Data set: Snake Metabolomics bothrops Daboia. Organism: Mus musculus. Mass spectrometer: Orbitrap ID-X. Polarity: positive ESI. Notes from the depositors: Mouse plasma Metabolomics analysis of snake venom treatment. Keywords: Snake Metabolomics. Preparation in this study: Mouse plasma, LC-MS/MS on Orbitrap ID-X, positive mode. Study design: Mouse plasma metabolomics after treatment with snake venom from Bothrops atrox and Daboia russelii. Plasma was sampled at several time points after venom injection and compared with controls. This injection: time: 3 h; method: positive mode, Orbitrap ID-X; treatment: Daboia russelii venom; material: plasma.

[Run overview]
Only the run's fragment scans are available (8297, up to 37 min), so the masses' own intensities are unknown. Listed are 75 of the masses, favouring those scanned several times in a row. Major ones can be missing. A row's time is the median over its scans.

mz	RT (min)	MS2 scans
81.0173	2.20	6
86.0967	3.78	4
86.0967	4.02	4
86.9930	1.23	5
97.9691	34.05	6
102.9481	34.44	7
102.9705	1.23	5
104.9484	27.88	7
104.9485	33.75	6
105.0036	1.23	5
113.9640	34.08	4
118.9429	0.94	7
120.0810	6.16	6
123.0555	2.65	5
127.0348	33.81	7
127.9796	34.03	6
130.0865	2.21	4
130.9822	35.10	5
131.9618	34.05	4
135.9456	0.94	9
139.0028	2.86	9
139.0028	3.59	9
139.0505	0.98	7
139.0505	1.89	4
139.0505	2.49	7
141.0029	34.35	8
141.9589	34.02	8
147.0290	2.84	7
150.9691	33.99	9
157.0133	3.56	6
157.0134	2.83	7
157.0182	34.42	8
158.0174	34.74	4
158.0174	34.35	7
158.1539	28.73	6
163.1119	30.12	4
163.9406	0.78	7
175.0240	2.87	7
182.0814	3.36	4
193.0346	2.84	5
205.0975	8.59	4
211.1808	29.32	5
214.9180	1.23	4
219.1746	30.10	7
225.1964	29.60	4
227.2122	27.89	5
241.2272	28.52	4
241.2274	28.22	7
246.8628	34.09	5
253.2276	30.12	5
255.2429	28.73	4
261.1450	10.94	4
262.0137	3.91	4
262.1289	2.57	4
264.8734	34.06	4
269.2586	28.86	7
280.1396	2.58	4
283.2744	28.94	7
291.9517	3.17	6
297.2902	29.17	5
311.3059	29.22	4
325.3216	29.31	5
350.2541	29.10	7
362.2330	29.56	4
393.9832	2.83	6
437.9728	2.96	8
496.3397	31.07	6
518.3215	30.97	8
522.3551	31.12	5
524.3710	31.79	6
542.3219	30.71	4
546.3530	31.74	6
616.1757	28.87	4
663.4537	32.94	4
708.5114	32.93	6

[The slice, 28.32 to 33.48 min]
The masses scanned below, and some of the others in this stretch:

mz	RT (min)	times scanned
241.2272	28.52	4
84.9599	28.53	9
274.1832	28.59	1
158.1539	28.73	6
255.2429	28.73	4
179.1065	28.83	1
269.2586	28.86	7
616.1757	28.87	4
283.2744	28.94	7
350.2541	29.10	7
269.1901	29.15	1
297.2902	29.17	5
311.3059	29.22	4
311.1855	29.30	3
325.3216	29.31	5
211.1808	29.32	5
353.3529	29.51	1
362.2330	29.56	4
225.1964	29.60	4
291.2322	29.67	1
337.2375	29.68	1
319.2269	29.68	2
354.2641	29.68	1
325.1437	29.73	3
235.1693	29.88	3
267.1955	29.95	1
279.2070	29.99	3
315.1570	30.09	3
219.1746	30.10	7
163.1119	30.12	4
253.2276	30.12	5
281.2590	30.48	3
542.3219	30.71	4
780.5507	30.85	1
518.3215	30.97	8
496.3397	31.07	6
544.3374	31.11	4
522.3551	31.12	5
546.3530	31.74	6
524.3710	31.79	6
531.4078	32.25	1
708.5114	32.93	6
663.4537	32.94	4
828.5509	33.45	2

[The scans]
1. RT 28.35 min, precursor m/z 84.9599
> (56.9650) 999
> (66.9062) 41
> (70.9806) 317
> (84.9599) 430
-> Reads as calcium adduct ion (CaCHO2+). A better scan would help confirm this. Confidence 0.92.

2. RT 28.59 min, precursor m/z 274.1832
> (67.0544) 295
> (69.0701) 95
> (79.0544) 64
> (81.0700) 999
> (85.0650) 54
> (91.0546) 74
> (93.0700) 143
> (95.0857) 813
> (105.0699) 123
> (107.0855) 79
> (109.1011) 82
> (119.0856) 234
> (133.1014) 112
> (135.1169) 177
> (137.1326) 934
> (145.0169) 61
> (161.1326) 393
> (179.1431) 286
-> Tentative composition C14H28NO2S+. Confidence 0.71.
Peak formulas, by exact mass: 67.0544 = C5H7+ | 69.0701 = C5H9+ | 79.0544 = C6H7+ | 81.0700 = C6H9+ | 85.0650 = C5H9O+ | 91.0546 = C7H7+ | 93.0700 = C7H9+ | 95.0857 = C7H11+ | 105.0699 = C8H9+ | 107.0855 = C8H11+ | 109.1011 = C8H13+ | 119.0856 = C9H11+ | 133.1014 = C10H13+ | 135.1169 = C10H15+ | 137.1326 = C10H17+ | 161.1326 = C12H17+ | 179.1431 = C12H19O+

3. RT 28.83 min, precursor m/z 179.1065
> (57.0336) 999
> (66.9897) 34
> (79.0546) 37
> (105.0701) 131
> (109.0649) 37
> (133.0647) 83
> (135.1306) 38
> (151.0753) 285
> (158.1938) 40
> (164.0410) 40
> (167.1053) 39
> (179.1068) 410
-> Likely formula C11H14O2 ([M+H]+, ion C11H15O2+). Confidence 0.97.
Peak formulas, by exact mass: 57.0336 = C3H5O+ | 105.0701 = C8H9+ loss of C3H6O2 | 133.0647 = C9H9O+ loss of C2H6O | 151.0753 = C9H11O2+ loss of C2H4 | 179.1068 = C11H15O2+ precursor
Chance of each structure for C11H14O2 [M+H]+: 5-phenylvaleric acid, O=C(O)CCCCc1ccccc1 (0.05) | 1-phenylethyl propionate, CCC(=O)OC(C)c1ccccc1 (0.05) | not listed (0.90)

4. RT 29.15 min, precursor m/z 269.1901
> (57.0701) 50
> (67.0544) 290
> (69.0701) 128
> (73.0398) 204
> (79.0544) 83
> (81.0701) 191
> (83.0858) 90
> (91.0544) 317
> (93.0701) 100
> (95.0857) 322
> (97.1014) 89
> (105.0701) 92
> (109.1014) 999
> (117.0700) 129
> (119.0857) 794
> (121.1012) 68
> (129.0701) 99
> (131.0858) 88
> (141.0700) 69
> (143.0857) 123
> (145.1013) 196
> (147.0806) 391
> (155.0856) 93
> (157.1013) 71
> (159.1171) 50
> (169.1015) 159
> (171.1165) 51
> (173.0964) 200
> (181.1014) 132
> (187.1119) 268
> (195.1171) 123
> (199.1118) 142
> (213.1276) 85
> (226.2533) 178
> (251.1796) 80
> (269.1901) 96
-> Composition C19H25O+; not identified further. Confidence 1.00.
Peak formulas, by exact mass: 57.0701 = C4H9+ | 67.0544 = C5H7+ | 69.0701 = C5H9+ | 79.0544 = C6H7+ | 81.0701 = C6H9+ | 83.0858 = C6H11+ | 91.0544 = C7H7+ | 93.0701 = C7H9+ | 95.0857 = C7H11+ | 97.1014 = C7H13+ | 105.0701 = C8H9+ | 109.1014 = C8H13+ | 117.0700 = C9H9+ | 119.0857 = C9H11+ | 121.1012 = C9H13+ | 129.0701 = C10H9+ | 131.0858 = C10H11+ | 141.0700 = C11H9+ | 143.0857 = C11H11+ | 145.1013 = C11H13+ | 147.0806 = C10H11O+ | 155.0856 = C12H11+ | 157.1013 = C12H13+ | 159.1171 = C12H15+ | 169.1015 = C13H13+ | 171.1165 = C13H15+ loss of C6H10O | 173.0964 = C12H13O+ loss of C7H12 | 181.1014 = C14H13+ loss of C5H12O | 187.1119 = C13H15O+ loss of C6H10 | 195.1171 = C15H15+ loss of C4H10O | 199.1118 = C14H15O+ loss of C5H10 | 213.1276 = C15H17O+ loss of C4H8 | 251.1796 = C19H23+ loss of H2O | 269.1901 = C19H25O+ precursor

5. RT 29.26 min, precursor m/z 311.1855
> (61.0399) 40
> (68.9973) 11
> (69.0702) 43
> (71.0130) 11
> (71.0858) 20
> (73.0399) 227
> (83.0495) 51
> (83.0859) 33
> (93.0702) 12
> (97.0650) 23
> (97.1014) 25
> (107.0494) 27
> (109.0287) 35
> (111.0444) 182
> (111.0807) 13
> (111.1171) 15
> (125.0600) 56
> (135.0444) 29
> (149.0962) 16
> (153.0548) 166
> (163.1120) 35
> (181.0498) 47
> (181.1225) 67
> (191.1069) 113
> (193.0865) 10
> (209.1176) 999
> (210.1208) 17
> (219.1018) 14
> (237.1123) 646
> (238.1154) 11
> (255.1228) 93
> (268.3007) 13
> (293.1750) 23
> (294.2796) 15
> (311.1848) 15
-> Composition C17H27O5+; not identified further. Confidence 0.97.
Peak formulas, by exact mass: 69.0702 = C5H9+ | 83.0495 = C5H7O+ | 111.0444 = C6H7O2+ | 125.0600 = C7H9O2+ | 153.0548 = C8H9O3+ | 181.0498 = C9H9O4+ | 181.1225 = C11H17O2+ | 191.1069 = C12H15O2+ | 209.1176 = C12H17O3+ | 237.1123 = C13H17O4+ loss of C4H10O | 255.1228 = C13H19O5+ loss of C4H8 | 311.1848 = C17H27O5+ precursor

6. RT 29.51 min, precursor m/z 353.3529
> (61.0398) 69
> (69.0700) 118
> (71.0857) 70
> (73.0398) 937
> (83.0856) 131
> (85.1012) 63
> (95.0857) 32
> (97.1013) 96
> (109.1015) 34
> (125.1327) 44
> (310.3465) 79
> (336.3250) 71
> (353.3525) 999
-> C22H45N2O+ fits the precursor's mass; [M+H]+ of C22H44N2O. Structure not assigned.
Peak formulas, by exact mass: 69.0700 = C5H9+ | 71.0857 = C5H11+ | 73.0398 = C2H5N2O+ | 83.0856 = C6H11+ | 85.1012 = C6H13+ | 97.1013 = C7H13+ | 125.1327 = C9H17+ | 310.3465 = C21H44N+ loss of HNCO | 353.3525 = C22H45N2O+ precursor

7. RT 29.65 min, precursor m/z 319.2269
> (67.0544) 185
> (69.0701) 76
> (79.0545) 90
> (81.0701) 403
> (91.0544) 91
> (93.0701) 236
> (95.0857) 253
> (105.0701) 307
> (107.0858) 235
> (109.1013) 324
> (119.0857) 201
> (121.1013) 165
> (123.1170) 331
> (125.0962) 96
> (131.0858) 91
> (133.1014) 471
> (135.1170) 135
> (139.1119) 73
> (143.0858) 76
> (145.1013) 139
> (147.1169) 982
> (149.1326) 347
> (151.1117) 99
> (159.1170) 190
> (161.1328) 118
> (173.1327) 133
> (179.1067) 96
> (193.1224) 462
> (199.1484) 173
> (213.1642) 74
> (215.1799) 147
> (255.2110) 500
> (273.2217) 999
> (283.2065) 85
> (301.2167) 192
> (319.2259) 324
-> Likely formula C20H30O3 ([M+H]+, ion C20H31O3+). Confidence 0.93. Likely class: Prenol lipids.
Peak formulas, by exact mass: 67.0544 = C5H7+ | 69.0701 = C5H9+ | 79.0545 = C6H7+ | 81.0701 = C6H9+ | 91.0544 = C7H7+ | 93.0701 = C7H9+ | 95.0857 = C7H11+ | 105.0701 = C8H9+ | 107.0858 = C8H11+ | 109.1013 = C8H13+ | 119.0857 = C9H11+ | 121.1013 = C9H13+ | 123.1170 = C9H15+ | 125.0962 = C8H13O+ | 131.0858 = C10H11+ | 133.1014 = C10H13+ | 135.1170 = C10H15+ | 139.1119 = C9H15O+ | 143.0858 = C11H11+ | 145.1013 = C11H13+ | 147.1169 = C11H15+ | 149.1326 = C11H17+ | 151.1117 = C10H15O+ | 159.1170 = C12H15+ | 161.1328 = C12H17+ | 173.1327 = C13H17+ | 179.1067 = C11H15O2+ | 193.1224 = C12H17O2+ | 199.1484 = C15H19+ | 213.1642 = C16H21+ | 215.1799 = C16H23+ | 255.2110 = C19H27+ loss of CH2O2 + H2O | 273.2217 = C19H29O+ loss of CH2O2 | 283.2065 = C20H27O+ loss of 2 H2O | 301.2167 = C20H29O2+ loss of H2O | 319.2259 = C20H31O3+ precursor
Chance of each structure: Isosteviol, CC12CCC3C(CCC4C(C)(C(=O)O)CCCC34C)(CC1=O)C2 as [M+H]+ (0.12) | Steviol, C=C1CC23CCC4C(C)(C(=O)O)CCCC4(C)C2CCC1(O)C3 as [M+H]+ (0.12) | C=C1CCC2C(C)(C(=O)O)CCCC2(C)C1CCC(=CCO)CO as [M+H-H2O]+ (0.04) | not listed (0.72)

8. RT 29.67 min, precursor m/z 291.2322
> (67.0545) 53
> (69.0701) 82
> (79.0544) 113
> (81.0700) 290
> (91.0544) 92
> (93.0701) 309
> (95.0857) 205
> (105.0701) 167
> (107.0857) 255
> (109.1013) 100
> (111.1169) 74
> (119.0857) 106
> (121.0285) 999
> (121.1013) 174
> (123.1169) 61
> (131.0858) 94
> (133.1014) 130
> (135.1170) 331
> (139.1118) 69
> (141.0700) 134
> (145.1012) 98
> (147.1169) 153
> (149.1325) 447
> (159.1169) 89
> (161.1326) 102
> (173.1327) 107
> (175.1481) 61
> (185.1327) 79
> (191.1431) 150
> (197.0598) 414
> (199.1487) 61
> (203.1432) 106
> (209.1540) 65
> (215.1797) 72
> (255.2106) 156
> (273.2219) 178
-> Composition C19H31O2+; not identified further. Confidence 1.00.
Peak formulas, by exact mass: 67.0545 = C5H7+ | 69.0701 = C5H9+ | 79.0544 = C6H7+ | 81.0700 = C6H9+ | 91.0544 = C7H7+ | 93.0701 = C7H9+ | 95.0857 = C7H11+ | 105.0701 = C8H9+ | 107.0857 = C8H11+ | 109.1013 = C8H13+ | 111.1169 = C8H15+ | 119.0857 = C9H11+ | 121.0285 = C7H5O2+ | 121.1013 = C9H13+ | 123.1169 = C9H15+ | 131.0858 = C10H11+ | 133.1014 = C10H13+ | 135.1170 = C10H15+ | 139.1118 = C9H15O+ | 141.0700 = C11H9+ | 145.1012 = C11H13+ | 147.1169 = C11H15+ | 149.1325 = C11H17+ | 159.1169 = C12H15+ | 161.1326 = C12H17+ | 173.1327 = C13H17+ | 175.1481 = C13H19+ | 191.1431 = C13H19O+ | 203.1432 = C14H19O+ loss of C5H12O | 209.1540 = C13H21O2+ loss of C6H10 | 215.1797 = C16H23+ loss of C3H8O2 | 255.2106 = C19H27+ loss of 2 H2O | 273.2219 = C19H29O+ loss of H2O

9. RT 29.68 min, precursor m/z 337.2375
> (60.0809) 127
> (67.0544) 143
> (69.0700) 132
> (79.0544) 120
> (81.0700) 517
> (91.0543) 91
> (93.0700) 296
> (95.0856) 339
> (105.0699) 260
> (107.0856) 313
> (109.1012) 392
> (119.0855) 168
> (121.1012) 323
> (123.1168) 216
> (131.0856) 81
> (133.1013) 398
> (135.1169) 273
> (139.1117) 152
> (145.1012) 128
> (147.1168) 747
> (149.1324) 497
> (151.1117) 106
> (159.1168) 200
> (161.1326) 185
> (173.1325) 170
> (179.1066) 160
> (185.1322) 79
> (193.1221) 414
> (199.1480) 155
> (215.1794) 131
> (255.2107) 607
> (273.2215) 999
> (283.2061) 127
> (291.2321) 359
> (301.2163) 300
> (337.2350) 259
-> Composition C20H33O4+; not identified further. Confidence 1.00.
Peak formulas, by exact mass: 67.0544 = C5H7+ | 69.0700 = C5H9+ | 79.0544 = C6H7+ | 81.0700 = C6H9+ | 91.0543 = C7H7+ | 93.0700 = C7H9+ | 95.0856 = C7H11+ | 105.0699 = C8H9+ | 107.0856 = C8H11+ | 109.1012 = C8H13+ | 119.0855 = C9H11+ | 121.1012 = C9H13+ | 123.1168 = C9H15+ | 131.0856 = C10H11+ | 133.1013 = C10H13+ | 135.1169 = C10H15+ | 139.1117 = C9H15O+ | 145.1012 = C11H13+ | 147.1168 = C11H15+ | 149.1324 = C11H17+ | 151.1117 = C10H15O+ | 159.1168 = C12H15+ | 161.1326 = C12H17+ | 173.1325 = C13H17+ | 179.1066 = C11H15O2+ | 185.1322 = C14H17+ | 193.1221 = C12H17O2+ | 215.1794 = C16H23+ | 255.2107 = C19H27+ | 273.2215 = C19H29O+ loss of CH2O2 + H2O | 283.2061 = C20H27O+ loss of 3 H2O | 291.2321 = C19H31O2+ loss of CH2O2 | 301.2163 = C20H29O2+ loss of 2 H2O | 337.2350 = C20H33O4+ precursor

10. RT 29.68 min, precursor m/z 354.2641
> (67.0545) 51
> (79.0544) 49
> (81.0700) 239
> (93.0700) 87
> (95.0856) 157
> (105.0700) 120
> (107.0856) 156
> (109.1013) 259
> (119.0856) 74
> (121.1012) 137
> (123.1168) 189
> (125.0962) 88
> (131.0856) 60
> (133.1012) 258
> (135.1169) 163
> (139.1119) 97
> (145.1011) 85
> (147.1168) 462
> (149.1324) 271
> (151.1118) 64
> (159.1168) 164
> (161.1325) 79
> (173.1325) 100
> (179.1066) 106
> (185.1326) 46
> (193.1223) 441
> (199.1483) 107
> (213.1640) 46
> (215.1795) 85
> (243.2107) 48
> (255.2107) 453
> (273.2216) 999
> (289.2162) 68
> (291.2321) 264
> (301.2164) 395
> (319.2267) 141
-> Level 3: related to the [M+NH4]+ ion of 1-Naphthalenepentanoic acid, decahydro-5-(methoxycarbonyl)-beta,5,8a-trimethyl-2-methylene-, C=C1CCC2C(C)(C(=O)OC)CCCC2(C)C1CCC(C)CC(=O)O, with -CH2 (-14.0157 Da). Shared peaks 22, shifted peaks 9. Ion C20H36NO4+, neutral C20H32O4. Treat the relationship as a lead only.
Peak formulas, by exact mass: 67.0545 = C5H7+ | 79.0544 = C6H7+ | 81.0700 = C6H9+ | 93.0700 = C7H9+ | 95.0856 = C7H11+ | 105.0700 = C8H9+ | 107.0856 = C8H11+ | 109.1013 = C8H13+ | 119.0856 = C9H11+ | 121.1012 = C9H13+ | 123.1168 = C9H15+ | 125.0962 = C8H13O+ | 131.0856 = C10H11+ | 133.1012 = C10H13+ | 135.1169 = C10H15+ | 139.1119 = C9H15O+ | 145.1011 = C11H13+ | 147.1168 = C11H15+ | 149.1324 = C11H17+ | 159.1168 = C12H15+ | 161.1325 = C12H17+ | 173.1325 = C13H17+ | 185.1326 = C14H17+ | 193.1223 = C12H17O2+ | 255.2107 = C19H27+ | 273.2216 = C19H29O+ | 291.2321 = C19H31O2+ loss of CH5NO2 | 301.2164 = C20H29O2+ loss of 2 H2O + NH3 | 319.2267 = C20H31O3+ loss of H2O + NH3

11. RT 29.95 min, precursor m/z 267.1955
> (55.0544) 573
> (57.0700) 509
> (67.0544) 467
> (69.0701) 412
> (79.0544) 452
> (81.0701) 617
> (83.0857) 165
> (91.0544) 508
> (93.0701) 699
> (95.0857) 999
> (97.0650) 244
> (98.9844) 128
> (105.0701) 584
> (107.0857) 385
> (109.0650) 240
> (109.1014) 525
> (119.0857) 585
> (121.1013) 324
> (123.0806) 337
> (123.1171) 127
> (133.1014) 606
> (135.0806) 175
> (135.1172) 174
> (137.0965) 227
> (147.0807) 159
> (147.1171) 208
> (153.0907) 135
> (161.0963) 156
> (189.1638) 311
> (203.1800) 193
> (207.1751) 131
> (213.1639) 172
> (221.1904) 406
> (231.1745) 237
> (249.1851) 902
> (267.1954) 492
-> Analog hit: FA 18:2;O3 | [M+H-2H2O]+ | delta -26.0157 | -C2H2. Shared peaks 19, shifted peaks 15. That gives C16H27O3+. The scaffold is a hypothesis.
Peak formulas, by exact mass: 55.0544 = C4H7+ | 57.0700 = C4H9+ | 67.0544 = C5H7+ | 69.0701 = C5H9+ | 79.0544 = C6H7+ | 81.0701 = C6H9+ | 83.0857 = C6H11+ | 91.0544 = C7H7+ | 93.0701 = C7H9+ | 95.0857 = C7H11+ | 97.0650 = C6H9O+ | 105.0701 = C8H9+ | 107.0857 = C8H11+ | 109.0650 = C7H9O+ | 109.1014 = C8H13+ | 119.0857 = C9H11+ | 121.1013 = C9H13+ | 123.0806 = C8H11O+ | 123.1171 = C9H15+ | 133.1014 = C10H13+ | 135.0806 = C9H11O+ | 135.1172 = C10H15+ | 137.0965 = C9H13O+ | 147.1171 = C11H15+ | 203.1800 = C15H23+ loss of CH2O2 + H2O | 213.1639 = C16H21+ loss of 3 H2O | 221.1904 = C15H25O+ loss of CH2O2 | 231.1745 = C16H23O+ loss of 2 H2O | 249.1851 = C16H25O2+ loss of H2O | 267.1954 = C16H27O3+ precursor

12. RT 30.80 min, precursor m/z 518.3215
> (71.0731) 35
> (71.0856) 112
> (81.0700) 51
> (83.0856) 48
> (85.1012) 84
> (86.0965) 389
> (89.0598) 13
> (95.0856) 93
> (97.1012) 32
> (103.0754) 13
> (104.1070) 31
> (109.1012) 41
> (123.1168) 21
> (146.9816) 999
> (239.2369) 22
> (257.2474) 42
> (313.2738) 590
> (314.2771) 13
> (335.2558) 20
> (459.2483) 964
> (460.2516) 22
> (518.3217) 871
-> Composition C24H50NNaO7P+; not identified further. Confidence 1.00. Likely class: Glycerophospholipids.
Peak formulas, by exact mass: 71.0856 = C5H11+ | 81.0700 = C6H9+ | 83.0856 = C6H11+ | 85.1012 = C6H13+ | 86.0965 = C5H12N+ | 95.0856 = C7H11+ | 109.1012 = C8H13+ | 146.9816 = C2H5NaO4P+ | 257.2474 = C16H33O2+ | 313.2738 = C19H37O3+ | 459.2483 = C21H41NaO7P+ loss of C3H9N | 518.3217 = C24H50NNaO7P+ precursor

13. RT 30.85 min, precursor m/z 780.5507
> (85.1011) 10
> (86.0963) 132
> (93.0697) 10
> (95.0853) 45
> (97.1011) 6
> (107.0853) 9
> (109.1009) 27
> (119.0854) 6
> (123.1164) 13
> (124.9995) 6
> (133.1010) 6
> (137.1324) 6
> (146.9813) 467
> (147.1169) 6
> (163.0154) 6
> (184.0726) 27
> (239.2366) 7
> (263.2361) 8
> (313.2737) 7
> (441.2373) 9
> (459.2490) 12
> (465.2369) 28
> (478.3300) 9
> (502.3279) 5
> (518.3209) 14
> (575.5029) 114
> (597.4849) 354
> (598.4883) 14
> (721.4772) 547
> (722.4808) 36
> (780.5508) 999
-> Likely formula C42H80NO8P ([M+Na]+, ion C42H80NNaO8P+). Confidence 0.97. Likely class: Glycerophospholipids.
Peak formulas, by exact mass: 86.0963 = C5H12N+ | 95.0853 = C7H11+ | 109.1009 = C8H13+ | 146.9813 = C2H5NaO4P+ | 465.2369 = C23H39NaO6P+ | 721.4772 = C39H71NaO8P+ loss of C3H9N | 780.5508 = C42H80NNaO8P+ precursor

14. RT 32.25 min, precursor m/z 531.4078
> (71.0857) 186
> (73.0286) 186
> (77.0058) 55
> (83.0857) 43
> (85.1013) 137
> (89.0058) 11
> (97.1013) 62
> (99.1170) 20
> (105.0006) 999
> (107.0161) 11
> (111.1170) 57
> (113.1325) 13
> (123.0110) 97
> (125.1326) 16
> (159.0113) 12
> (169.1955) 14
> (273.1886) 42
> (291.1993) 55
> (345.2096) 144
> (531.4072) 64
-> [M+H]+ of C30H58O5S; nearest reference CCCCCCCCCCCCOC(=O)CCSCCC(=O)OCCCCCCC(O)CCCCC, or a close isomer. Branching and double-bond position are not determined by this spectrum. Compound class: Organic acids and derivatives > Carboxylic acids and derivatives.
Peak formulas, by exact mass: 71.0857 = C5H11+ | 73.0286 = C3H5O2+ | 77.0058 = C2H5OS+ | 83.0857 = C6H11+ | 85.1013 = C6H13+ | 89.0058 = C3H5OS+ | 97.1013 = C7H13+ | 99.1170 = C7H15+ | 105.0006 = C3H5O2S+ | 111.1170 = C8H15+ | 113.1325 = C8H17+ | 123.0110 = C3H7O3S+ | 125.1326 = C9H17+ | 159.0113 = C6H7O3S+ | 169.1955 = C12H25+ | 273.1886 = C15H29O2S+ | 291.1993 = C15H31O3S+ | 345.2096 = C18H33O4S+ | 531.4072 = C30H59O5S+ precursor

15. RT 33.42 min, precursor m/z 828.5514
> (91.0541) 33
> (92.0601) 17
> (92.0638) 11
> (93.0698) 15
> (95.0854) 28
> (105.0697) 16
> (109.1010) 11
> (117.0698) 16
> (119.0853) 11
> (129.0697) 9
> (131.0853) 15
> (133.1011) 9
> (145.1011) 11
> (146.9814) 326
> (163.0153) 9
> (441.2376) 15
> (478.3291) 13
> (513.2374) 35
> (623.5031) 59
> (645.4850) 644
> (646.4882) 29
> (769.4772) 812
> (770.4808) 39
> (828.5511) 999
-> Likely formula C46H80NO8P ([M+Na]+, ion C46H80NNaO8P+). Confidence 0.94. Likely class: Glycerophospholipids.
Peak formulas, by exact mass: 91.0541 = C7H7+ | 146.9814 = C2H5NaO4P+ | 513.2374 = C27H39NaO6P+ | 769.4772 = C43H71NaO8P+ loss of C3H9N | 828.5511 = C46H80NNaO8P+ precursor

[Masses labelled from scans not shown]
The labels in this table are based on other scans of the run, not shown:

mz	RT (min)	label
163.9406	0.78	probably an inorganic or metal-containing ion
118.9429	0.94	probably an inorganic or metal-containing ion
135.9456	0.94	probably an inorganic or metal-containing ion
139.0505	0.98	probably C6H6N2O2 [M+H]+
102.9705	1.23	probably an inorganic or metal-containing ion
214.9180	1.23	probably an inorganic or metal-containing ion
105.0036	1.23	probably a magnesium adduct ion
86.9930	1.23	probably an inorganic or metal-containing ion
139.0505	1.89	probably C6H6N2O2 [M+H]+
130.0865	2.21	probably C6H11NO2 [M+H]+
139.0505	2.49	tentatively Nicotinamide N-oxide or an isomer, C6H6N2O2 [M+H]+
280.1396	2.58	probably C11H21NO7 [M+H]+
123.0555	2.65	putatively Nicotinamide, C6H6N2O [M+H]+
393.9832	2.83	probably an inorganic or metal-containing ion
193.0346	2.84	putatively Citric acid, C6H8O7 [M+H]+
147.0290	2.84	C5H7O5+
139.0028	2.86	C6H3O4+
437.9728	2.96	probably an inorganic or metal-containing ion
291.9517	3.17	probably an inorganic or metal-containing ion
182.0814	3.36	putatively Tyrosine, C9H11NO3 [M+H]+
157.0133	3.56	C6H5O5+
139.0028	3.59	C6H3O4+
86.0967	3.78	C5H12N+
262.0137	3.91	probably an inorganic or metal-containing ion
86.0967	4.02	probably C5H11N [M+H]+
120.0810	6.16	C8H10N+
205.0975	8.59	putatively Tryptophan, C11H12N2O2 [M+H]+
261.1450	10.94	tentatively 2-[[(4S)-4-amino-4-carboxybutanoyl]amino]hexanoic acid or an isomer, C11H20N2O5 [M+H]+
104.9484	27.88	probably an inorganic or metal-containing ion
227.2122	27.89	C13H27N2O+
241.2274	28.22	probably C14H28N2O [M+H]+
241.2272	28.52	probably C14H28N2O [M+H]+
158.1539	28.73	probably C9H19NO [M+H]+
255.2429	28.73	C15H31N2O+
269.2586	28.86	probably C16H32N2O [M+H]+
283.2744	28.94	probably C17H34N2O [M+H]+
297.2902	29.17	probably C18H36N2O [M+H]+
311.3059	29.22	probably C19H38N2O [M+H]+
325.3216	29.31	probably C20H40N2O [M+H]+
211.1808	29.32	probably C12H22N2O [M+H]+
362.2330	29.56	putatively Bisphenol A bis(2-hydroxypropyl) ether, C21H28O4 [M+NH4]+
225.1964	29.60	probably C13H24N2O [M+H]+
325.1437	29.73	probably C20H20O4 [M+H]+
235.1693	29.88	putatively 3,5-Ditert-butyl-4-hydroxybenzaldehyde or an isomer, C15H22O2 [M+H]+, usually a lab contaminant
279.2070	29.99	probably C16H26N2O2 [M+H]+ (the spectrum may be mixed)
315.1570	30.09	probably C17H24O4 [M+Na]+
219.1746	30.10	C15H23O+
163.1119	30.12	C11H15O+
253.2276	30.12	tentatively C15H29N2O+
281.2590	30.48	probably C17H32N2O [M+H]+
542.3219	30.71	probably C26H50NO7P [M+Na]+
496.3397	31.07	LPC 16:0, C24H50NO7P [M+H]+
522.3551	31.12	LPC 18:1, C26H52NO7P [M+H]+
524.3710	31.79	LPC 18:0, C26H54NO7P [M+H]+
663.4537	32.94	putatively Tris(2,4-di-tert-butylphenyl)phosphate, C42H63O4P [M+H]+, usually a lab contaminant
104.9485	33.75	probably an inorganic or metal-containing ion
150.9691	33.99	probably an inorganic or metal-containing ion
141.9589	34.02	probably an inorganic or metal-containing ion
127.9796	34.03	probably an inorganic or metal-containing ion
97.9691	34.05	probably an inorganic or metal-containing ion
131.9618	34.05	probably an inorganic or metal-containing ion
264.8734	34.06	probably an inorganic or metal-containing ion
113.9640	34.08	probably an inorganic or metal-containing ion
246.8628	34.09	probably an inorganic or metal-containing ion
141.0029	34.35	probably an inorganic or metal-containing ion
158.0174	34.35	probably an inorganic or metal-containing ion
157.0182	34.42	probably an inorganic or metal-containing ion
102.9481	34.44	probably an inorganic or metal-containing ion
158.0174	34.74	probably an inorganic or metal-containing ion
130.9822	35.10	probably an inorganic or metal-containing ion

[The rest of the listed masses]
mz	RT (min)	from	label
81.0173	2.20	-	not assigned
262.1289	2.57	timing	probably [M+H-H2O]+ of the molecule that gives 280.1396 (C11H21NO7)
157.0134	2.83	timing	probably [M+H-2H2O]+ of the molecule that gives 193.0346 (putatively Citric acid)
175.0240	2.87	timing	probably [M+H-H2O]+ of the molecule that gives 193.0346 (putatively Citric acid)
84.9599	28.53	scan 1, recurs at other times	probably a calcium adduct ion (perhaps background, or a peak's tail)
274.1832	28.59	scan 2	tentatively C14H28NO2S+
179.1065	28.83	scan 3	probably C11H14O2 [M+H]+
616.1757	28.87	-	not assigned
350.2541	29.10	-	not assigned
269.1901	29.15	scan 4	C19H25O+
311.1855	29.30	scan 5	C17H27O5+
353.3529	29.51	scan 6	probably C22H44N2O [M+H]+
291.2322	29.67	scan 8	C19H31O2+
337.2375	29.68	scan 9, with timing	probably [M+H]+ of the molecule that gives 354.2641 (C20H32O4)
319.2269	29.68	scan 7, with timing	probably [M+H-H2O]+ of the molecule that gives 354.2641 (C20H32O4)
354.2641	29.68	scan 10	probably C20H32O4 [M+NH4]+
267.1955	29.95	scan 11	C16H27O3+
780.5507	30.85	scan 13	probably C42H80NO8P [M+Na]+
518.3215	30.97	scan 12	C24H50NNaO7P+
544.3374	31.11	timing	probably [M+Na]+ of the molecule that gives 522.3551 (LPC 18:1)
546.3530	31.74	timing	probably [M+Na]+ of the molecule that gives 524.3710 (LPC 18:0)
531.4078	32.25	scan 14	tentatively CCCCCCCCCCCCOC(=O)CCSCCC(=O)OCCCCCCC(O)CCCCC or an isomer, C30H58O5S [M+H]+, usually a lab contaminant
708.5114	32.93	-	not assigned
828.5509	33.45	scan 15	probably C46H80NO8P [M+Na]+
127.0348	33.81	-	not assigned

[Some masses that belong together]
- At 2.58 min, 2 masses probably come from one molecule, C11H21NO7: 280.1396 [M+H]+ and 262.1289 [M+H-H2O]+.
- At 2.84 min, 3 masses probably come from one molecule, putatively Citric acid (C6H8O7): 193.0346 [M+H]+, 175.0240 [M+H-H2O]+ and 157.0134 [M+H-2H2O]+.
- At 29.68 min, 3 masses probably come from one molecule, C20H32O4: 354.2641 [M+NH4]+, 337.2375 [M+H]+ and 319.2269 [M+H-H2O]+.
- At 31.12 min, 2 masses probably come from one molecule, LPC 18:1 (C26H52NO7P): 522.3551 [M+H]+ and 544.3374 [M+Na]+.
- At 31.79 min, 2 masses probably come from one molecule, LPC 18:0 (C26H54NO7P): 524.3710 [M+H]+ and 546.3530 [M+Na]+.